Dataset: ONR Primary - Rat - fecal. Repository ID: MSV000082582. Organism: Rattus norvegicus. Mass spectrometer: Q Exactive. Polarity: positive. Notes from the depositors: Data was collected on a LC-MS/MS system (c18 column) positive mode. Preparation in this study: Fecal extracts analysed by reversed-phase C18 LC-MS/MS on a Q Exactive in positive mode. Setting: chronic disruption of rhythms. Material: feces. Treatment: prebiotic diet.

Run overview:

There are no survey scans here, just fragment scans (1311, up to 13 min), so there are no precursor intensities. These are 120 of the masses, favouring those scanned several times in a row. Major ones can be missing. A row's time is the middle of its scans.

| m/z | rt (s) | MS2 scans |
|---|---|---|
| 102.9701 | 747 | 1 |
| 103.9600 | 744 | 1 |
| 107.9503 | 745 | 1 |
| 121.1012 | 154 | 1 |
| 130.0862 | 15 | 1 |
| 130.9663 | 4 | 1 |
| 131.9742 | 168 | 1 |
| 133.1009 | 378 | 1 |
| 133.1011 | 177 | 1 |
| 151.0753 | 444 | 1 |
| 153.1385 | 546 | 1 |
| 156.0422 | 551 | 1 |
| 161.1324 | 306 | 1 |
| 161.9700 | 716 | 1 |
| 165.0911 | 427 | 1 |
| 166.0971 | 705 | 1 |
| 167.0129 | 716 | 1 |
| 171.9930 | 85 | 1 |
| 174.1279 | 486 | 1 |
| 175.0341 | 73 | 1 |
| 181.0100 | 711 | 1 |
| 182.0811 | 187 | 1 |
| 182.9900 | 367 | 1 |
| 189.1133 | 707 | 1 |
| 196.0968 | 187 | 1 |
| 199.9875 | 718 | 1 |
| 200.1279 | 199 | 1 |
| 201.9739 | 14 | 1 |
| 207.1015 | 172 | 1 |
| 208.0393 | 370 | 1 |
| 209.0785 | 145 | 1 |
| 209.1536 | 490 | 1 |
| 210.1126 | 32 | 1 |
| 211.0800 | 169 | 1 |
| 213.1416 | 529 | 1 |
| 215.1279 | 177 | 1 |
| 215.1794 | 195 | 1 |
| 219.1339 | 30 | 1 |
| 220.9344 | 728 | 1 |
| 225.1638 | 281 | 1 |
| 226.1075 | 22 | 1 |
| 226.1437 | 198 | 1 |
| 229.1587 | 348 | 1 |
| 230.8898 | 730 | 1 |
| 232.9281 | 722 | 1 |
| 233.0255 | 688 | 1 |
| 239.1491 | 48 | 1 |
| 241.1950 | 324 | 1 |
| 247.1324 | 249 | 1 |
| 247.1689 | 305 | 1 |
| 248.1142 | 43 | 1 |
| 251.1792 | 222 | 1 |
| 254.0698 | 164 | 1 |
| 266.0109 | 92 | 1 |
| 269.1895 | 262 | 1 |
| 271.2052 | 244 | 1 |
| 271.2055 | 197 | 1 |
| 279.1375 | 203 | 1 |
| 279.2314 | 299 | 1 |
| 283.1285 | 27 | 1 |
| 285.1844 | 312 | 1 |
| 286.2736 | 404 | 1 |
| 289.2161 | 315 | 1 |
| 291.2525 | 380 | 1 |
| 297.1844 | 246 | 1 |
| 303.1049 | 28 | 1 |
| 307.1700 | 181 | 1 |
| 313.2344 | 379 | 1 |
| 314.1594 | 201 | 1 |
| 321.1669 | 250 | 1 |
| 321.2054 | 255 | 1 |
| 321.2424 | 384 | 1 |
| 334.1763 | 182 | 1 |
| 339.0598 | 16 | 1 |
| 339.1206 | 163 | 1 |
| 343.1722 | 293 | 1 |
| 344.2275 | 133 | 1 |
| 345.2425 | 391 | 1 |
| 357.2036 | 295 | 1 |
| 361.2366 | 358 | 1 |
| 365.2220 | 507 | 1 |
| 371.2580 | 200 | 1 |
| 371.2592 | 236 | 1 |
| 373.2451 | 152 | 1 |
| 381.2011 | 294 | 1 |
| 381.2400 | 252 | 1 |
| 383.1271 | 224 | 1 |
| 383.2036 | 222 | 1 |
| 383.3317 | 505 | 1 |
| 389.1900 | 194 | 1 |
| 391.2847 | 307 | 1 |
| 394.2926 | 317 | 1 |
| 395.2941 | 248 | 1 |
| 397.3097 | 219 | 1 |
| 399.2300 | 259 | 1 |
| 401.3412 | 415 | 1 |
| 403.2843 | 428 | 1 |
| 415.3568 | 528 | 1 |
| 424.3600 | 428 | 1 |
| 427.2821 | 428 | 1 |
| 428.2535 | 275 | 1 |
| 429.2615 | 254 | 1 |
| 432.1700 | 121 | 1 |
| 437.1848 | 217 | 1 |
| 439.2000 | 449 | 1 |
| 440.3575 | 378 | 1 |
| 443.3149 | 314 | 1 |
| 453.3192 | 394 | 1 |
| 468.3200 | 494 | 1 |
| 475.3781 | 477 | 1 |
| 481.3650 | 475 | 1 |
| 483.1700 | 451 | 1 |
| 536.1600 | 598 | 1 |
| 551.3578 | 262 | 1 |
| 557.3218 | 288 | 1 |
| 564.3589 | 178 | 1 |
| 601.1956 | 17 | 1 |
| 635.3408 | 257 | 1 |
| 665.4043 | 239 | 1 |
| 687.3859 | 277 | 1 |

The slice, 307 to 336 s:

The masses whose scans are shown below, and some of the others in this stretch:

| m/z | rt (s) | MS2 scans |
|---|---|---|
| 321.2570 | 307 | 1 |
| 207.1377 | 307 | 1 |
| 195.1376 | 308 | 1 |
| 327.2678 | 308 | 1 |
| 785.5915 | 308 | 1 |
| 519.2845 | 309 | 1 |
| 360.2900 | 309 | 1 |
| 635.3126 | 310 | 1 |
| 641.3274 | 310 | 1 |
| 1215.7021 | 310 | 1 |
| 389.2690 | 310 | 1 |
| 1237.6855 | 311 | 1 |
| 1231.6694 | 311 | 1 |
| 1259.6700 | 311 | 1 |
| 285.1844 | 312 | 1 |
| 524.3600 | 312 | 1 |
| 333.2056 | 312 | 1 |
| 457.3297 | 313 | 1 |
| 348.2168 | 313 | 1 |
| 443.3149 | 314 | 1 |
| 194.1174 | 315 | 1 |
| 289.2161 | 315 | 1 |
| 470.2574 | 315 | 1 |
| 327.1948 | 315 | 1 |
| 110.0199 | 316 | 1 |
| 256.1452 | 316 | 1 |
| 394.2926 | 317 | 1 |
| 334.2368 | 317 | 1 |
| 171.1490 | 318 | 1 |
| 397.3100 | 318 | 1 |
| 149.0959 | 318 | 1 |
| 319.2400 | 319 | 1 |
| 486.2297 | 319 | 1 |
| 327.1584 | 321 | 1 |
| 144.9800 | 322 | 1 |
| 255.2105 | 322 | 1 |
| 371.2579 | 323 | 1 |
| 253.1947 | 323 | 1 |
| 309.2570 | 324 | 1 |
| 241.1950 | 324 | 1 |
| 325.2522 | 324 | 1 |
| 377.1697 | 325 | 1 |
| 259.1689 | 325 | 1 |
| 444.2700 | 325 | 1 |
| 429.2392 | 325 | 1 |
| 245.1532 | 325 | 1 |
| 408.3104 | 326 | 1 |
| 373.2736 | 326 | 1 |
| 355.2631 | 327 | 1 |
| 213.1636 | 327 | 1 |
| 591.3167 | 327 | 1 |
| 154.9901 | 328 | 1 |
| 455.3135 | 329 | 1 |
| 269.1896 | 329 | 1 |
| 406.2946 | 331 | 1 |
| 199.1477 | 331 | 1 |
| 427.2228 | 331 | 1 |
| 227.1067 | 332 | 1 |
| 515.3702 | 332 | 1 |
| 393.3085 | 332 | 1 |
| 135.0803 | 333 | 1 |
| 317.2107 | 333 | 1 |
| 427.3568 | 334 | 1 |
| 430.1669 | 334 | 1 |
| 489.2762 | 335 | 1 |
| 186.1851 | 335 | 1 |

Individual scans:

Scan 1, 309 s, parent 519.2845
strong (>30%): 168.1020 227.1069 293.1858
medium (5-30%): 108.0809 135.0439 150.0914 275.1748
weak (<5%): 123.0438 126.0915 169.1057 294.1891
By mass alone: 150.0914 C9H12NO+, 108.0809 C7H10N+. Candidate ion formulas, none certain: C31H39N2O5+, score 0.33.

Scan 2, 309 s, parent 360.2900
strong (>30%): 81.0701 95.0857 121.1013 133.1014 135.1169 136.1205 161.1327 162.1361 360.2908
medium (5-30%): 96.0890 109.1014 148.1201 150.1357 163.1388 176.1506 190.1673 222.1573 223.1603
By mass alone: 161.1327 C12H17+, 135.1169 C10H15+, 133.1014 C10H13+, 121.1013 C9H13+, 109.1014 C8H13+, 95.0857 C7H11+, 81.0701 C6H9+.

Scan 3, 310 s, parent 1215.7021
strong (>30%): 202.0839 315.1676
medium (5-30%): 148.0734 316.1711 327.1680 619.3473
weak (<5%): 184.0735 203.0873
Ion formula probably C66H96N8NaO12+. Class: Tetrapyrroles and derivatives.
Peak assignments:
148.0734 = C7H11NNaO+

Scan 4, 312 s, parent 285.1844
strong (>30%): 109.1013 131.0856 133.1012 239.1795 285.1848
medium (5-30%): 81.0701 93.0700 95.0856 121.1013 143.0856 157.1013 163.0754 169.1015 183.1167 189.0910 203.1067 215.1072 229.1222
Ion formula C19H25O2+; adduct and structure open.
Peak assignments:
285.1848 = precursor
239.1795 = C18H23+ (CH2O2 lost)
229.1222 = C15H17O2+ (C4H8 lost)
215.1072 = C14H15O2+ (C5H10 lost)
203.1067 = C13H15O2+ (C6H10 lost)
189.0910 = C12H13O2+ (C7H12 lost)
183.1167 = C14H15+ (C5H10O2 lost)
169.1015 = C13H13+ (C6H12O2 lost)
163.0754 = C10H11O2+ (C9H14 lost)
157.1013 = C12H13+ (C7H12O2 lost)
143.0856 = C11H11+ (C8H14O2 lost)
133.1012 = C10H13+ (C9H12O2 lost)
131.0856 = C10H11+ (C9H14O2 lost)
121.1013 = C9H13+ (C10H12O2 lost)
109.1013 = C8H13+ (C11H12O2 lost)
95.0856 = C7H11+ (C12H14O2 lost)
93.0700 = C7H9+ (C12H16O2 lost)
81.0701 = C6H9+

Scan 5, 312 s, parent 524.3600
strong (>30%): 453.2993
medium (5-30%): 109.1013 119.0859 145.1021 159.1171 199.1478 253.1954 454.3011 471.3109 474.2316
Likely formula C29H46O7 ([M+NH4]+, ion C29H50NO7+). Class: Steroids and steroid derivatives.
Peak assignments:
471.3109 = C29H43O5+ (2 H2O + NH3 lost)
453.2993 = C29H41O4+
253.1954 = C19H25+
199.1478 = C15H19+
159.1171 = C12H15+
145.1021 = C11H13+
119.0859 = C9H11+
109.1013 = C8H13+
Candidates for C29H46O7 [M+NH4]+, with the chance of each:
CC(CCC(=O)OC1CCCOC1=O)C1CCC2C3C(O)CC4CC(O)CCC4(C)C3CC(O)C12C (in silico) 0.07
COC(=O)CCC(C)C1CCC2C3C(O)CC4CC(O)C(C(C)=O)C(C(C)=O)C4(C)C3CC(O)C12C 0.04
CC(CCC(=O)OC1CCOC(=O)C1)C1CCC2C3C(O)CC4CC(O)CCC4(C)C3CC(O)C12C (in silico) 0.03
other 0.86

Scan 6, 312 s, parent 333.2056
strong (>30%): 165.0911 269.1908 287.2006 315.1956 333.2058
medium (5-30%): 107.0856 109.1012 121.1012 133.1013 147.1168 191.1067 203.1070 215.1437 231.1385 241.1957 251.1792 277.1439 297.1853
Likely formula C20H28O4 ([M+H]+, ion C20H29O4+).
Peak assignments:
333.2058 = precursor
315.1956 = C20H27O3+ (H2O lost)
297.1853 = C20H25O2+ (2 H2O lost)
287.2006 = C19H27O2+ (CH2O2 lost)
277.1439 = C16H21O4+ (C4H8 lost)
269.1908 = C19H25O+ (CH2O2 + H2O lost)
251.1792 = C19H23+
241.1957 = C18H25+ (C2H4O4 lost)
231.1385 = C15H19O2+ (C5H10O2 lost)
215.1437 = C15H19O+ (C5H10O3 lost)
203.1070 = C13H15O2+ (C7H14O2 lost)
191.1067 = C12H15O2+ (C8H14O2 lost)
165.0911 = C10H13O2+ (C10H16O2 lost)
147.1168 = C11H15+ (C9H14O4 lost)
133.1013 = C10H13+
121.1012 = C9H13+
109.1012 = C8H13+
107.0856 = C8H11+
Candidates for C20H28O4 [M+H]+, with the chance of each:
pinusolidic acid, C=C1CCC2C(C)(C(=O)O)CCCC2(C)C1CCC1=CCOC1=O 0.35
other 0.65

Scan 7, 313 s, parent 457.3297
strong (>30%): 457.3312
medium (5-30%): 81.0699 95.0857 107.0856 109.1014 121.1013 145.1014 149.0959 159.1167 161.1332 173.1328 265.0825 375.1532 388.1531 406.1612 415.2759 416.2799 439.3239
Ion formula probably C29H45O4+. A better scan would help confirm this.
Peak assignments:
457.3312 = precursor
173.1328 = C13H17+
161.1332 = C12H17+
159.1167 = C12H15+
149.0959 = C10H13O+
145.1014 = C11H13+
121.1013 = C9H13+
109.1014 = C8H13+
107.0856 = C8H11+
95.0857 = C7H11+
81.0699 = C6H9+
Candidates for C29H44O4 [M+H]+, with the chance of each:
CC(C)=CCCC1=C2C(CC3(C)C2CC(O)C2C4(C)CCC(O)C(C)C4CCC23C)OC1=O 0.22
CC1(C)CC2C3=CCC4C5(C)CCC(O)C(C)(C=O)C5CCC4(C)C3(C)CC(=O)C2CC1O 0.03
other 0.75

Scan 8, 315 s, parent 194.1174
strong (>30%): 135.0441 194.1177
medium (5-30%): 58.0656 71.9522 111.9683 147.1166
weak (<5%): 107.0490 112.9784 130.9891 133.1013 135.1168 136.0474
Likely formula C11H16NO2 ([M]+, ion C11H16NO2+).
Peak assignments:
194.1177 = precursor
135.1168 = C10H15+ (CHNO2 lost)
135.0441 = C8H7O2+ (C3H9N lost)
133.1013 = C10H13+ (CH3NO2 lost)
107.0490 = C7H7O+ (C4H9NO lost)
58.0656 = C3H8N+ (C8H8O2 lost)
Candidates for C11H16NO2 [M]+, with the chance of each:
(4-carboxyphenyl)methyl-trimethylazanium, C[N+](C)(C)Cc1ccc(C(=O)O)cc1 0.48
(3-carboxyphenyl)methyl-trimethylazanium, C[N+](C)(C)Cc1cccc(C(=O)O)c1 0.03
other 0.49

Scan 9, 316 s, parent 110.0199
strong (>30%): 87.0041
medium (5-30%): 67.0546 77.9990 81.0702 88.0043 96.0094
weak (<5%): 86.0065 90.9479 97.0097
No confident match or formula.

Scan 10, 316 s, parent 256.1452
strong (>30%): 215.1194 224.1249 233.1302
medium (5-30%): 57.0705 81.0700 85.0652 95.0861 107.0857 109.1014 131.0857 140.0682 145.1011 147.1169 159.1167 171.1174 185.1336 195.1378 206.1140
By mass alone: 171.1174 C13H15+, 159.1167 C12H15+, 147.1169 C11H15+, 145.1011 C11H13+, 131.0857 C10H11+, 109.1014 C8H13+, 107.0857 C8H11+, 95.0861 C7H11+, 85.0652 C5H9O+, 81.0700 C6H9+, 57.0705 C4H9+.

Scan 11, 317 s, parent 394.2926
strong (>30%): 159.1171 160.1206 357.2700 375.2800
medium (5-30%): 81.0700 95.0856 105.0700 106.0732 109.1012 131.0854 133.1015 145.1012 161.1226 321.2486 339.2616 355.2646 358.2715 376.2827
By mass alone: 159.1171 C12H15+, 145.1012 C11H13+, 133.1015 C10H13+, 131.0854 C10H11+, 109.1012 C8H13+, 105.0700 C8H9+, 95.0856 C7H11+, 81.0700 C6H9+.

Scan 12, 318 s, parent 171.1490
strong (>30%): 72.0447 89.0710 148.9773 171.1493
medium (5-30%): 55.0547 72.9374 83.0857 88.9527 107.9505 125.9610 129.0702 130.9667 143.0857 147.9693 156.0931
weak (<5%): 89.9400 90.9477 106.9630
Ion formula C9H19N2O+; adduct and structure open.

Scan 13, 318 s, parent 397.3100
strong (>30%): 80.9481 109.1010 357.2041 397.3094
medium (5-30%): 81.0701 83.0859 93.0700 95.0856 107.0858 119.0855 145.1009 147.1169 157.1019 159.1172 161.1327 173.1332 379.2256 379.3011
Ion formula C27H41O2+; adduct and structure open. Class: Steroids and steroid derivatives.
Peak assignments:
397.3094 = precursor
379.3011 = C27H39O+ (H2O lost)
173.1332 = C13H17+
161.1327 = C12H17+
159.1172 = C12H15+
157.1019 = C12H13+
147.1169 = C11H15+
145.1009 = C11H13+
119.0855 = C9H11+
109.1010 = C8H13+
107.0858 = C8H11+
95.0856 = C7H11+
93.0700 = C7H9+
83.0859 = C6H11+
81.0701 = C6H9+

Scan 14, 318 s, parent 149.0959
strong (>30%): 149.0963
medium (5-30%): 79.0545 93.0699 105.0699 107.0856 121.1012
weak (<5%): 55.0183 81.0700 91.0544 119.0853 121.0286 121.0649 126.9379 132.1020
Ion formula C10H13O+; adduct and structure open.
Peak assignments:
149.0963 = precursor
121.1012 = C9H13+ (CO lost)
121.0649 = C8H9O+ (C2H4 lost)
119.0853 = C9H11+ (CH2O lost)
107.0856 = C8H11+ (C2H2O lost)
105.0699 = C8H9+ (C2H4O lost)
93.0699 = C7H9+ (C3H4O lost)
91.0544 = C7H7+ (C3H6O lost)
81.0700 = C6H9+ (C4H4O lost)
79.0545 = C6H7+ (C4H6O lost)
55.0183 = C3H3O+ (C7H10 lost)

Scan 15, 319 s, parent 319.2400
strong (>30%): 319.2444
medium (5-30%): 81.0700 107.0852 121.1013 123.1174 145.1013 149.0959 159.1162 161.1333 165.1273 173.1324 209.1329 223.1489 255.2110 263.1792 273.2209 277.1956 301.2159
By mass alone: 173.1324 C13H17+, 161.1333 C12H17+, 145.1013 C11H13+, 123.1174 C9H15+, 121.1013 C9H13+, 107.0852 C8H11+, 81.0700 C6H9+.

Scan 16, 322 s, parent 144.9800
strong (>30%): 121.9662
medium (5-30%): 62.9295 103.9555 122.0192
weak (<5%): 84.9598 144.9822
Reads as inorganic or metal-containing ion.

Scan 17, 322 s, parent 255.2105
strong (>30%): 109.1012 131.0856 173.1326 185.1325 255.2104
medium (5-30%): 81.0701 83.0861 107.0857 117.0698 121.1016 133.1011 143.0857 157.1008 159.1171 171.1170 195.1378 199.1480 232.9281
Ion formula C19H27+; adduct and structure open.
Peak assignments:
255.2104 = precursor
199.1480 = C15H19+ (C4H8 lost)
185.1325 = C14H17+ (C5H10 lost)
173.1326 = C13H17+ (C6H10 lost)
171.1170 = C13H15+ (C6H12 lost)
159.1171 = C12H15+ (C7H12 lost)
157.1008 = C12H13+ (C7H14 lost)
143.0857 = C11H11+ (C8H16 lost)
133.1011 = C10H13+ (C9H14 lost)
131.0856 = C10H11+ (C9H16 lost)
121.1016 = C9H13+ (C10H14 lost)
117.0698 = C9H9+ (C10H18 lost)
109.1012 = C8H13+ (C11H14 lost)
107.0857 = C8H11+ (C11H16 lost)
83.0861 = C6H11+ (C13H16 lost)
81.0701 = C6H9+ (C13H18 lost)
Candidates, with the chance of each:
18-Norabieta-8,11,13-trien-4-ol, CC(C)c1ccc2c(c1)CCC1C(C)(O)CCCC21C as [M+H-H2O]+ 0.21
C=C1CCCC2(C)c3ccc(C(C)C)cc3CCC12 as [M+H]+ 0.17
CC1=CCC2(C)c3ccc(C(C)C)cc3CCC2C1 as [M+H]+ 0.04
other 0.58

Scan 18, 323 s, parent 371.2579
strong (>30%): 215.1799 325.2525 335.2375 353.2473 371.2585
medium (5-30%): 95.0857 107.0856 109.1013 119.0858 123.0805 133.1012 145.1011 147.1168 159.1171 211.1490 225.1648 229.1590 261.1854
Ion formula C24H35O3+; adduct and structure open.
Peak assignments:
371.2585 = precursor
353.2473 = C24H33O2+ (H2O lost)
335.2375 = C24H31O+ (2 H2O lost)
325.2525 = C23H33O+ (CH2O2 lost)
261.1854 = C17H25O2+ (C7H10O lost)
229.1590 = C16H21O+ (C8H14O2 lost)
225.1648 = C17H21+ (C7H14O3 lost)
215.1799 = C16H23+ (C8H12O3 lost)
211.1490 = C16H19+ (C8H16O3 lost)
159.1171 = C12H15+
147.1168 = C11H15+
145.1011 = C11H13+
133.1012 = C10H13+
123.0805 = C8H11O+
119.0858 = C9H11+
109.1013 = C8H13+
107.0856 = C8H11+
95.0857 = C7H11+

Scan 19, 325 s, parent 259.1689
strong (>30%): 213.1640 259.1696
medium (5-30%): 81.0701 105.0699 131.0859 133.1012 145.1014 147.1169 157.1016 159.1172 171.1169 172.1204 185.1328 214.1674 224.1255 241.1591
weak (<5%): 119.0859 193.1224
Ion formula C17H23O2+; adduct and structure open.
Peak assignments:
259.1696 = precursor
241.1591 = C17H21O+ (H2O lost)
213.1640 = C16H21+ (CH2O2 lost)
193.1224 = C12H17O2+ (C5H6 lost)
185.1328 = C14H17+ (C3H6O2 lost)
171.1169 = C13H15+ (C4H8O2 lost)
159.1172 = C12H15+ (C5H8O2 lost)
157.1016 = C12H13+ (C5H10O2 lost)
147.1169 = C11H15+ (C6H8O2 lost)
145.1014 = C11H13+ (C6H10O2 lost)
133.1012 = C10H13+ (C7H10O2 lost)
131.0859 = C10H11+ (C7H12O2 lost)
119.0859 = C9H11+ (C8H12O2 lost)
105.0699 = C8H9+ (C9H14O2 lost)
81.0701 = C6H9+ (C11H14O2 lost)

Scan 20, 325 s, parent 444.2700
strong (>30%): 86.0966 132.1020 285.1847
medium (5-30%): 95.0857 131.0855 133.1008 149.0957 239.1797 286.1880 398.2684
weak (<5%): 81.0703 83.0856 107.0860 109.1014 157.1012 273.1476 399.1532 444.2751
Candidate ion formulas, none certain: C21H38N3O7+, score 0.81. The first would be C21H37N3O7 as [M+H]+. If C21H38N3O7+: fragments: 285.1847 C19H25O2+, 239.1797 C18H23+, 157.1012 C12H13+, 149.0957 C10H13O+, 133.1008 C10H13+, 132.1020 C6H14NO2+, 131.0855 C10H11+, 95.0857 C7H11+, 86.0966 C5H12N+.

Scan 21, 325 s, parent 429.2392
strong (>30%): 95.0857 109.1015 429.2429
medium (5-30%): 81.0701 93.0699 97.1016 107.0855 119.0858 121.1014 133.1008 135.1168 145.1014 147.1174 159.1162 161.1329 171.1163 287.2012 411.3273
By mass alone: 171.1163 C13H15+, 161.1329 C12H17+, 159.1162 C12H15+, 147.1174 C11H15+, 145.1014 C11H13+, 135.1168 C10H15+, 133.1008 C10H13+, 121.1014 C9H13+, 119.0858 C9H11+, 109.1015 C8H13+, 107.0855 C8H11+, 97.1016 C7H13+, 95.0857 C7H11+, 93.0699 C7H9+, 81.0701 C6H9+. Candidate ion formulas, none certain: C22H38O6P+, score 0.46; C24H33N2O5+, score 0.24.

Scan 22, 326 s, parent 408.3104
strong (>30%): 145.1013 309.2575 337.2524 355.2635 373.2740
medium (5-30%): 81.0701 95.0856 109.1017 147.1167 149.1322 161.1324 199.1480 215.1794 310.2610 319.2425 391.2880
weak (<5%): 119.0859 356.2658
Level 3: C24H38O4 | [M+NH4]+ | 12-Ketolithocholic acid or isomer | C1(=O)CC2C(CCC3CC(O)CCC32C)C2CCC(C(C)CCC(=O)O)C12C. Belongs to Lipids and lipid-like molecules / Steroids and steroid derivatives.
Peak assignments:
373.2740 = C24H37O3+ (H2O + NH3 lost)
355.2635 = C24H35O2+ (2 H2O + NH3 lost)
337.2524 = C24H33O+
309.2575 = C23H33+
215.1794 = C16H23+ (C8H19NO4 lost)
199.1480 = C15H19+
161.1324 = C12H17+
149.1322 = C11H17+
147.1167 = C11H15+
145.1013 = C11H13+
119.0859 = C9H11+
109.1017 = C8H13+
95.0856 = C7H11+
81.0701 = C6H9+

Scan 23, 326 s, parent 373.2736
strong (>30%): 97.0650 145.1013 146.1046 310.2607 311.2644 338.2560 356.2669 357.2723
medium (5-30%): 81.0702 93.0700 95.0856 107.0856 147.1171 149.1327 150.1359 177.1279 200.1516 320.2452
Comes out with scan 22, and the two masses fit one molecule, C24H38O4, as [M+NH4]+ there and [M+H-H2O]+ here. So this ion is probably C24H37O3+.

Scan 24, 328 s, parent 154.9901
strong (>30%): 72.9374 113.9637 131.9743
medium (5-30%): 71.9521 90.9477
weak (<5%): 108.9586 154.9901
Reads as inorganic or metal-containing ion.

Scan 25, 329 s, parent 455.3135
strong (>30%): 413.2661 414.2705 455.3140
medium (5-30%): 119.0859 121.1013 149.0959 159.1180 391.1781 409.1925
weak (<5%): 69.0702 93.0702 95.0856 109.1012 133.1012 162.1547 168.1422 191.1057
Ion formula probably C27H44NaO4+. A better scan would help confirm this.

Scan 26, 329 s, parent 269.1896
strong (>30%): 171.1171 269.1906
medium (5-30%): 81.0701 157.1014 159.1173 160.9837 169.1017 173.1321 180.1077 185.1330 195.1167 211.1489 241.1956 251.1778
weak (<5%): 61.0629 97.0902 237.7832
Ion formula C19H25O+; adduct and structure open.
Peak assignments:
269.1906 = precursor
241.1956 = C18H25+ (CO lost)
211.1489 = C16H19+ (C3H6O lost)
195.1167 = C15H15+ (C4H10O lost)
185.1330 = C14H17+ (C5H8O lost)
173.1321 = C13H17+ (C6H8O lost)
171.1171 = C13H15+ (C6H10O lost)
169.1017 = C13H13+ (C6H12O lost)
159.1173 = C12H15+ (C7H10O lost)
157.1014 = C12H13+ (C7H12O lost)
81.0701 = C6H9+ (C13H16O lost)
Candidates, with the chance of each:
Cc1ccc2c3c1CCCC3(C)CC(=O)C(C(C)C)=C2 as [M+H]+ 0.05
CC12CCC3C(CC=C4CC(O)CCC43C)C1C=CC2=O as [M+H-H2O]+ 0.04
CC12C=CC=C1C1=CCC3CC(=O)CCC3(C)C1CC2 as [M+H]+ 0.04
other 0.87

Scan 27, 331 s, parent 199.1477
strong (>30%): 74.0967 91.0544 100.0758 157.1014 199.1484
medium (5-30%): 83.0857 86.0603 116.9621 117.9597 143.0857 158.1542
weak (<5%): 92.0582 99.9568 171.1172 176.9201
Ion formula probably C15H19+. Possibly formed in the source.

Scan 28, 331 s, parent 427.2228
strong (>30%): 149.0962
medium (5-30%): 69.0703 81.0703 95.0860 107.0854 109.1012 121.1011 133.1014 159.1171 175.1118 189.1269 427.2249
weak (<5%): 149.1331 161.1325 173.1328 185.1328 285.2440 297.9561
By mass alone: 159.1171 C12H15+, 149.0962 C10H13O+, 133.1014 C10H13+, 121.1011 C9H13+, 109.1012 C8H13+, 107.0854 C8H11+, 95.0860 C7H11+, 81.0703 C6H9+, 69.0703 C5H9+. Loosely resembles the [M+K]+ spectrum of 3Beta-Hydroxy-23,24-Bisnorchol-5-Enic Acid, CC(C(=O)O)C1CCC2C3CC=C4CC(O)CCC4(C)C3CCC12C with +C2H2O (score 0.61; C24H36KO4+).

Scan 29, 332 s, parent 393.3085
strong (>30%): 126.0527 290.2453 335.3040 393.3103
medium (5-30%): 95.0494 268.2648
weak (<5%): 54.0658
Likely Myristamidopropyl betaine, CCCCCCCCCCCCCC(=O)NCCC[N+](C)(C)CC(=O)[O-] or a close isomer (C21H42N2O3, [M+Na]+). Class: Carboxylic acids and derivatives.
Peak assignments:
393.3103 = precursor
335.3040 = C19H40N2NaO+ (C2H2O2 lost)
290.2453 = C17H33NNaO+ (C4H9NO2 lost)
268.2648 = C17H34NO+ (C4H8NNaO2 lost)
126.0527 = C4H9NNaO2+
95.0494 = C6H7O+

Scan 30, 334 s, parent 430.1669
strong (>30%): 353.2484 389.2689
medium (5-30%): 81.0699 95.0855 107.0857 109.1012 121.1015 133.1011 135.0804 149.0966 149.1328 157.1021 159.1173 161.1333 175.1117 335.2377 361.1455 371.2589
By mass alone: 161.1333 C12H17+, 159.1173 C12H15+, 157.1021 C12H13+, 149.1328 C11H17+, 149.0966 C10H13O+, 135.0804 C9H11O+, 133.1011 C10H13+, 121.1015 C9H13+, 109.1012 C8H13+, 107.0857 C8H11+, 95.0855 C7H11+, 81.0699 C6H9+.

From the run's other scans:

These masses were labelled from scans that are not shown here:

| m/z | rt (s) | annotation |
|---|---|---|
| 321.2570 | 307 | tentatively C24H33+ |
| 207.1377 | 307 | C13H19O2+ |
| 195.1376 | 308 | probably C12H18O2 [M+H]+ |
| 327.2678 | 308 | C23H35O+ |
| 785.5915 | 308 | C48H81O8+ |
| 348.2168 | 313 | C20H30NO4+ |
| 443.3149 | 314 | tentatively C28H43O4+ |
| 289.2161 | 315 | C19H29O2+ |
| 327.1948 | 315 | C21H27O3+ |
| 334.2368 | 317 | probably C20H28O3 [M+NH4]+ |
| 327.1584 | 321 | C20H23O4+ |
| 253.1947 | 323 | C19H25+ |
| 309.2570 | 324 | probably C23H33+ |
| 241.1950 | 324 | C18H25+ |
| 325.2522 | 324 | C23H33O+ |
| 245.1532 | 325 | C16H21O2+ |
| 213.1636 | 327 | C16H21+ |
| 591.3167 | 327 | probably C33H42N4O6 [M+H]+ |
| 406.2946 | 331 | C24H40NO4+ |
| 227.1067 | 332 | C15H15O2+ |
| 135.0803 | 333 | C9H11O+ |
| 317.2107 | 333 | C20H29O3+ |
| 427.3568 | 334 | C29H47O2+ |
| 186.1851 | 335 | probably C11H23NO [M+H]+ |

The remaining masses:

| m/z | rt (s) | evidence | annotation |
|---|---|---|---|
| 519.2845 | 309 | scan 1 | no label |
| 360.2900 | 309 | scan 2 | no label |
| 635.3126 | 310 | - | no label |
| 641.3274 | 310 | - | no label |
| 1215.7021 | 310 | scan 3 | tentatively C66H96N8NaO12+ |
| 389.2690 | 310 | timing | probably [2M+H]+ of the molecule that gives 195.1376 (C12H18O2) |
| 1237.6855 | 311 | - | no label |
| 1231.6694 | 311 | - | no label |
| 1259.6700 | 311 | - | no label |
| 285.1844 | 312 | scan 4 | C19H25O2+ |
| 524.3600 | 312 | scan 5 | probably C29H46O7 [M+NH4]+ |
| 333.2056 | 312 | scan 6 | probably C20H28O4 [M+H]+ |
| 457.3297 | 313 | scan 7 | tentatively C29H45O4+ |
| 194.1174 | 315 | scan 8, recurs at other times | probably C11H16NO2 [M]+ (perhaps background, or a peak's tail) |
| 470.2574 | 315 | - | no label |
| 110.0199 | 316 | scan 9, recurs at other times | no label (perhaps background, or a peak's tail) |
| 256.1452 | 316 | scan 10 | no label |
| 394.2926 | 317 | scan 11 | no label |
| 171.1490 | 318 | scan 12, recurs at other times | probably C9H19N2O+ (perhaps background, or a peak's tail) |
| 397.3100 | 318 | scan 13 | C27H41O2+ |
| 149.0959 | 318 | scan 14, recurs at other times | C10H13O+ (perhaps background, or a peak's tail) |
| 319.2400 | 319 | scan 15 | no label |
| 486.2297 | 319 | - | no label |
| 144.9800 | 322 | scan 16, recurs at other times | probably an inorganic or metal-containing ion (perhaps background, or a peak's tail) |
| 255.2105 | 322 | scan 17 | C19H27+ |
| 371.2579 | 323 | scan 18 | C24H35O3+ |
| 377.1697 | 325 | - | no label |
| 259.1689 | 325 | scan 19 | C17H23O2+ |
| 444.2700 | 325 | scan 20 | no label |
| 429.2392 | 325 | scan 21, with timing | probably [M+K]+ of the molecule that gives 408.3104 (tentatively 12-Ketolithocholic acid or an isomer) |
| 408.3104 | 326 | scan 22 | tentatively 12-Ketolithocholic acid or an isomer, C24H38O4 [M+NH4]+ |
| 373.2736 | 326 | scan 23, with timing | probably [M+H-H2O]+ of the molecule that gives 408.3104 (tentatively 12-Ketolithocholic acid or an isomer) |
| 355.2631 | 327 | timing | probably [M+H-2H2O]+ of the molecule that gives 408.3104 (tentatively 12-Ketolithocholic acid or an isomer) |
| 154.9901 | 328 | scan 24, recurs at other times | probably an inorganic or metal-containing ion (perhaps background, or a peak's tail) |
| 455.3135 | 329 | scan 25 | tentatively C27H44NaO4+ |
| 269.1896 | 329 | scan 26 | C19H25O+ |
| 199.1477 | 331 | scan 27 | tentatively C15H19+ |
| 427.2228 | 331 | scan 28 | no label |
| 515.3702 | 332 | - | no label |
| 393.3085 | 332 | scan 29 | likely Myristamidopropyl betaine or an isomer, C21H42N2O3 [M+Na]+, usually a lab contaminant |
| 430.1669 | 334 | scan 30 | no label |
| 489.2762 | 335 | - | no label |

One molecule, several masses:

- At 308 s, 2 masses probably come from one molecule, C12H18O2: 195.1376 [M+H]+ and 389.2690 [2M+H]+.
- At 326 s, 4 masses probably come from one molecule, tentatively 12-Ketolithocholic acid or an isomer (C24H38O4): 408.3104 [M+NH4]+, 429.2392 [M+K]+, 373.2736 [M+H-H2O]+ and 355.2631 [M+H-2H2O]+.